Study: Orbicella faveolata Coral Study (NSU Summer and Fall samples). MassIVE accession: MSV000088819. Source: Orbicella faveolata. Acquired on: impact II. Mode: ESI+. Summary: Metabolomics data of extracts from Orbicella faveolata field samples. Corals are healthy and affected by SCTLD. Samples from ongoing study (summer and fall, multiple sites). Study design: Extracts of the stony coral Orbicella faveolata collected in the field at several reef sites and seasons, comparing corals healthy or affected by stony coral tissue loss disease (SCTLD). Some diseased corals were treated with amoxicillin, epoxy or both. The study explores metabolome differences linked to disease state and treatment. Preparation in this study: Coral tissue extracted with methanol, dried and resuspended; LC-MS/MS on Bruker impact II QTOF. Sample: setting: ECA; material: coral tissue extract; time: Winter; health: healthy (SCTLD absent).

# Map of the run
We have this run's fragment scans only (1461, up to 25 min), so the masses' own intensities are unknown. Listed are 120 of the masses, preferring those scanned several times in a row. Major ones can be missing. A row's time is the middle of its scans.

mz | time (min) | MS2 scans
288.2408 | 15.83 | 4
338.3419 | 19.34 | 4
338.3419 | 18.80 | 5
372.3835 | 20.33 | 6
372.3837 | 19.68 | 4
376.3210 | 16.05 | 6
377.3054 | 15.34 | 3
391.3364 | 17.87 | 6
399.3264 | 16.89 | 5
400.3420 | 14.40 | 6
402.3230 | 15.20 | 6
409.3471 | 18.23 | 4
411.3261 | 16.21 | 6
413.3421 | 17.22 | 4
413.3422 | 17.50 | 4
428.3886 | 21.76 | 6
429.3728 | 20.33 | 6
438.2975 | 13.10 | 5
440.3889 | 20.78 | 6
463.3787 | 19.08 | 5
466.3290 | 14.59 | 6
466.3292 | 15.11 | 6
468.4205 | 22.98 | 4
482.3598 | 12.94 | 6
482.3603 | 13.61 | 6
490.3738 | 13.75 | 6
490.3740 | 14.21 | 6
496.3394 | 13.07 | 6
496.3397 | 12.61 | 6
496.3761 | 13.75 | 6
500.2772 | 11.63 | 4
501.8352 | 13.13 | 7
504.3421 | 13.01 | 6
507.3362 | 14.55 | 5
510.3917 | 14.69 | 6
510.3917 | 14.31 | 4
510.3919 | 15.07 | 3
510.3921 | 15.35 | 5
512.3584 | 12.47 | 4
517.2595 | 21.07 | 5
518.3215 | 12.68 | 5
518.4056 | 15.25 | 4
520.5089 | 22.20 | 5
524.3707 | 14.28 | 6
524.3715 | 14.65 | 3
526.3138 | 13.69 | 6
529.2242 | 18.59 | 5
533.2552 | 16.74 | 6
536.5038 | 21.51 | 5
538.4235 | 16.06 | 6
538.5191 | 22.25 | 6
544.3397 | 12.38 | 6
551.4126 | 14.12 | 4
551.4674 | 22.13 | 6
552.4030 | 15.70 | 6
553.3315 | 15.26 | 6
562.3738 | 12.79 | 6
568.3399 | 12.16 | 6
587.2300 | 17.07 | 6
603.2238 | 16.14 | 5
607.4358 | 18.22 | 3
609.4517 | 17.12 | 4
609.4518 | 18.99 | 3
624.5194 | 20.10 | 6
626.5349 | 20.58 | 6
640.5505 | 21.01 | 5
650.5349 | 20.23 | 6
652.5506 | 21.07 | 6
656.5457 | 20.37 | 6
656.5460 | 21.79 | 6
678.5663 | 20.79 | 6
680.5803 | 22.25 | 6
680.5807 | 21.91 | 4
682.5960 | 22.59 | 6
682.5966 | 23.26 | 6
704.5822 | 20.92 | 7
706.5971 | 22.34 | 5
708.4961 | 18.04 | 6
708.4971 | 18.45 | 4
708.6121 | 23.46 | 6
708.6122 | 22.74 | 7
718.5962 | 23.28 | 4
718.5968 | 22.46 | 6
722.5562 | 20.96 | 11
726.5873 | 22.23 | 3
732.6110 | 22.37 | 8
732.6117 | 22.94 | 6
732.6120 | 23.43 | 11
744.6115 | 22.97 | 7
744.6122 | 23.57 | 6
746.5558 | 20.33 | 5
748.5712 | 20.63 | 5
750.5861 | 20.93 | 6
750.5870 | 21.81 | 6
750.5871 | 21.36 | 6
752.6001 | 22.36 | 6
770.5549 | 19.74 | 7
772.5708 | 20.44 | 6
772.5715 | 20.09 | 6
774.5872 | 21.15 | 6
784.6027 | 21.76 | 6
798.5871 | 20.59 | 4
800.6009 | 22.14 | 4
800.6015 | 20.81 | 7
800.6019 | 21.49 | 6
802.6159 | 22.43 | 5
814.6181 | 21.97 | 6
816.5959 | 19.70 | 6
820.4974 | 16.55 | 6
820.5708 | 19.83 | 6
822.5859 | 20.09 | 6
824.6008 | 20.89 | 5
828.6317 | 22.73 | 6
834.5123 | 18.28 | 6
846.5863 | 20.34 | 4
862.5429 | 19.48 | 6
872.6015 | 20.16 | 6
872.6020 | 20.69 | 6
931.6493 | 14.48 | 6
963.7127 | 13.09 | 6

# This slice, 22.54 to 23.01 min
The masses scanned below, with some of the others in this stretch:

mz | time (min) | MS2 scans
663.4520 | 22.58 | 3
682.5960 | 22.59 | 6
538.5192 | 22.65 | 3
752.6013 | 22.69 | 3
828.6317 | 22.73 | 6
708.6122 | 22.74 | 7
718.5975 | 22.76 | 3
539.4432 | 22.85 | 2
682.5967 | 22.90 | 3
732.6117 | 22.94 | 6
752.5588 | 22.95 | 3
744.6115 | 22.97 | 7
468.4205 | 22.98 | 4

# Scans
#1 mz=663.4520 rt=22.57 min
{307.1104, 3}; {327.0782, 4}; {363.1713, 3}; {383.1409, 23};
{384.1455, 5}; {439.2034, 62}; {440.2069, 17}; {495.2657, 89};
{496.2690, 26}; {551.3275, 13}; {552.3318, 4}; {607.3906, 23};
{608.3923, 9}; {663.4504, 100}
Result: Neutral formula C42H63O4P ([M+H]+); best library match Tris(2,4-di-tert-butylphenyl)phosphate, SMILES CC(C)(C)c1ccc(OP(=O)(Oc2ccc(C(C)(C)C)cc2C(C)(C)C)Oc2ccc(C(C)(C)C)cc2C(C)(C)C)c(C(C)(C)C)c1. Isomers are not excluded.
Peak assignments:
- 663.4504 C42H64O4P+ precursor
- 607.3906 C38H56O4P+ (loss of C4H8)
- 551.3275 C34H48O4P+ (loss of C8H16)
- 495.2657 C30H40O4P+ (loss of C12H24)
- 439.2034 C26H32O4P+
- 383.1409 C22H24O4P+
- 327.0782 C18H16O4P+

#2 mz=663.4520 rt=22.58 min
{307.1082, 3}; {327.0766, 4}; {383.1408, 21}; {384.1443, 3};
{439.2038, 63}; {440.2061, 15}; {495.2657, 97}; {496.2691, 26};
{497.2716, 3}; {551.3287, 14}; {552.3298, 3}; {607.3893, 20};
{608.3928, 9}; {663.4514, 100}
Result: Level 2: Tris(2,4-di-tert-butylphenyl)phosphate | C42H63O4P | [M+H]+ | CC(C)(C)c1ccc(OP(=O)(Oc2ccc(C(C)(C)C)cc2C(C)(C)C)Oc2ccc(C(C)(C)C)cc2C(C)(C)C)c(C(C)(C)C)c1.
Peak assignments:
- 663.4514 C42H64O4P+ precursor
- 607.3893 C38H56O4P+ (loss of C4H8)
- 551.3287 C34H48O4P+ (loss of C8H16)
- 495.2657 C30H40O4P+ (loss of C12H24)
- 439.2038 C26H32O4P+
- 383.1408 C22H24O4P+
- 327.0766 C18H16O4P+

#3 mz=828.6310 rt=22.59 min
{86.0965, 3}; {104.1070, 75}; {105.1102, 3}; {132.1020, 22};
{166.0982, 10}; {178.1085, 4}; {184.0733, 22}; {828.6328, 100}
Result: Best ion formula, uncertain: C50H86NO8+.
Peak assignments:
- 828.6328 C50H86NO8+ precursor
- 166.0982 C10H14O2+•
- 132.1020 C6H14NO2+
- 104.1070 C5H14NO+
- 86.0965 C5H12N+

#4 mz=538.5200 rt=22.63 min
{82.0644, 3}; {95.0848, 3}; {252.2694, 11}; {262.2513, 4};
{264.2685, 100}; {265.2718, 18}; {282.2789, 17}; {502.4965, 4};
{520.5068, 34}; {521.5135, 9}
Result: Level 3: Cer 18:1;O2/16:0 | C34H67NO3 | [M+H]+. Double-bond positions are not determined.
Peak assignments:
- 520.5068 C34H66NO2+ (loss of H2O)
- 502.4965 C34H64NO+ (loss of 2 H2O)
- 282.2789 C18H36NO+
- 264.2685 C18H34N+
- 252.2694 C17H34N+

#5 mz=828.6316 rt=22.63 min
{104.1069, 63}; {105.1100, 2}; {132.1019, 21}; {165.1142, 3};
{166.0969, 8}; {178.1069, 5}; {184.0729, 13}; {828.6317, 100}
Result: Best ion formula, uncertain: C50H86NO8+.
Peak assignments:
- 828.6317 C50H86NO8+ precursor
- 178.1069 C7H16NO4+
- 132.1019 C6H14NO2+
- 104.1069 C5H14NO+

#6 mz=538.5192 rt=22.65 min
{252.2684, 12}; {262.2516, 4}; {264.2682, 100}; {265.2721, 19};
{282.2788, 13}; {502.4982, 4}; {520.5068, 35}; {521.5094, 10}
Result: Cer 18:1;O2/16:0, C34H67NO3, [M+H]+; ceramide by its class-specific fragments.
Peak assignments:
- 520.5068 C34H66NO2+ (loss of H2O)
- 502.4982 C34H64NO+ (loss of 2 H2O)
- 282.2788 C18H36NO+
- 264.2682 C18H34N+
- 252.2684 C17H34N+

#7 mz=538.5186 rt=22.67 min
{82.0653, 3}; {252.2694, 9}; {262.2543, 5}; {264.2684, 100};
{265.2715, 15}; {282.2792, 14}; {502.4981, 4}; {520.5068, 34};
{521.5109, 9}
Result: Fragments are those of a ceramide. Mass fits Cer 18:1;O2/16:0, C34H67NO3, as [M+H]+.
Peak assignments:
- 520.5068 C34H66NO2+ (loss of H2O)
- 502.4981 C34H64NO+ (loss of 2 H2O)
- 282.2792 C18H36NO+
- 264.2684 C18H34N+
- 262.2543 C18H32N+
- 252.2694 C17H34N+

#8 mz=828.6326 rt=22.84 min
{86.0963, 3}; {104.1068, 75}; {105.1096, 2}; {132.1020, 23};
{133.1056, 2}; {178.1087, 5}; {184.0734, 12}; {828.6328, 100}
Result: Best ion formula, uncertain: C50H86NO8+.
Peak assignments:
- 828.6328 C50H86NO8+ precursor
- 132.1020 C6H14NO2+
- 104.1068 C5H14NO+

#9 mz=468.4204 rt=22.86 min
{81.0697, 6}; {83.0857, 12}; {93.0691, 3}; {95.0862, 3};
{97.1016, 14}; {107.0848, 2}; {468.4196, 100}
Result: Formula C32H53NO ([M+H]+), rings plus double bonds: 7. No structure assigned.
Peak assignments:
- 468.4196 C32H54NO+ precursor
- 107.0848 C8H11+
- 97.1016 C7H13+
- 95.0862 C7H11+
- 93.0691 C7H9+
- 83.0857 C6H11+
- 81.0697 C6H9+

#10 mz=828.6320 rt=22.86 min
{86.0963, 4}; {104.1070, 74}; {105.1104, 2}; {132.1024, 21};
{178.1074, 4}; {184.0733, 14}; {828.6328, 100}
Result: Best ion formula, uncertain: C50H86NO8+.
Peak assignments:
- 828.6328 C50H86NO8+ precursor
- 178.1074 C7H16NO4+
- 132.1024 C6H14NO2+
- 104.1070 C5H14NO+
- 86.0963 C5H12N+

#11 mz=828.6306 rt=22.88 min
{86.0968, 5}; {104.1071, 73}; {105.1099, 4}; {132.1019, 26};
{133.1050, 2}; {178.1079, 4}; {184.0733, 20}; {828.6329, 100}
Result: Best ion formula, uncertain: C50H86NO8+.
Peak assignments:
- 828.6329 C50H86NO8+ precursor
- 178.1079 C7H16NO4+
- 132.1019 C6H14NO2+
- 104.1071 C5H14NO+
- 86.0968 C5H12N+

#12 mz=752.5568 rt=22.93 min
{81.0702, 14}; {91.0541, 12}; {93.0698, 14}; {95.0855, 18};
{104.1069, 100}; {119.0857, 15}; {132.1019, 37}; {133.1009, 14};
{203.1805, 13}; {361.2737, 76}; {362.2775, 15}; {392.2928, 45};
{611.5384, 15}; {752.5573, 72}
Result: Ion formula C43H79NO7P+; adduct and structure open.
Peak assignments:
- 752.5573 C43H79NO7P+ precursor
- 611.5384 C41H71O3+ (loss of C2H8NO4P)
- 361.2737 C23H37O3+
- 203.1805 C15H23+
- 133.1009 C10H13+
- 132.1019 C6H14NO2+
- 119.0857 C9H11+
- 104.1069 C5H14NO+
- 95.0855 C7H11+
- 93.0698 C7H9+
- 91.0541 C7H7+
- 81.0702 C6H9+

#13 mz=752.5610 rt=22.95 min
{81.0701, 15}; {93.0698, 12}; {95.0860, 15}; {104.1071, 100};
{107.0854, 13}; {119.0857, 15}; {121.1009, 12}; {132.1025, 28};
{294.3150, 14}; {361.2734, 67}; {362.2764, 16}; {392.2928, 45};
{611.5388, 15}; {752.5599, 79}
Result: Ion formula C43H79NO7P+; adduct and structure open.
Peak assignments:
- 752.5599 C43H79NO7P+ precursor
- 611.5388 C41H71O3+ (loss of C2H8NO4P)
- 361.2734 C23H37O3+
- 294.3150 C20H40N+
- 132.1025 C6H14NO2+
- 121.1009 C9H13+
- 119.0857 C9H11+
- 107.0854 C8H11+
- 104.1071 C5H14NO+
- 95.0860 C7H11+
- 93.0698 C7H9+
- 81.0701 C6H9+

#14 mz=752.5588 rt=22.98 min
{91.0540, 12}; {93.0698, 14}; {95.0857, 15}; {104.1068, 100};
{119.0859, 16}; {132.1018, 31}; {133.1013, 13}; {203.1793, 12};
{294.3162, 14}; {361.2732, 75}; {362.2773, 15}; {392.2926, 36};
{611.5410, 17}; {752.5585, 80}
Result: Ion formula C43H79NO7P+; adduct and structure open. Class: Glycerophospholipids.
Peak assignments:
- 752.5585 C43H79NO7P+ precursor
- 611.5410 C41H71O3+ (loss of C2H8NO4P)
- 361.2732 C23H37O3+
- 294.3162 C20H40N+
- 203.1793 C15H23+
- 133.1013 C10H13+
- 132.1018 C6H14NO2+
- 119.0859 C9H11+
- 104.1068 C5H14NO+
- 95.0857 C7H11+
- 93.0698 C7H9+
- 91.0540 C7H7+

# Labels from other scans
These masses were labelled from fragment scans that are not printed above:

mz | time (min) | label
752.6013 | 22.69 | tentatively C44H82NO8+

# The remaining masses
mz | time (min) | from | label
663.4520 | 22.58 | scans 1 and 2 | putatively Tris(2,4-di-tert-butylphenyl)phosphate, C42H63O4P [M+H]+, usually a lab contaminant
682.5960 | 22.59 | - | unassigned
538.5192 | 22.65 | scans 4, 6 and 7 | Cer 18:1;O2/16:0, C34H67NO3 [M+H]+
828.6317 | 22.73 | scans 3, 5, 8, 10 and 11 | tentatively C50H86NO8+
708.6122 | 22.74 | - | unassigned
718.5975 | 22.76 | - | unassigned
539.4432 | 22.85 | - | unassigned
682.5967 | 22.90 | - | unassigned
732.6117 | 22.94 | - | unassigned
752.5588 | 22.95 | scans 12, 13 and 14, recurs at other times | C43H79NO7P+ (perhaps background, or a peak's tail)
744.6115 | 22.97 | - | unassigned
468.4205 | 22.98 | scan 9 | probably C32H53NO [M+H]+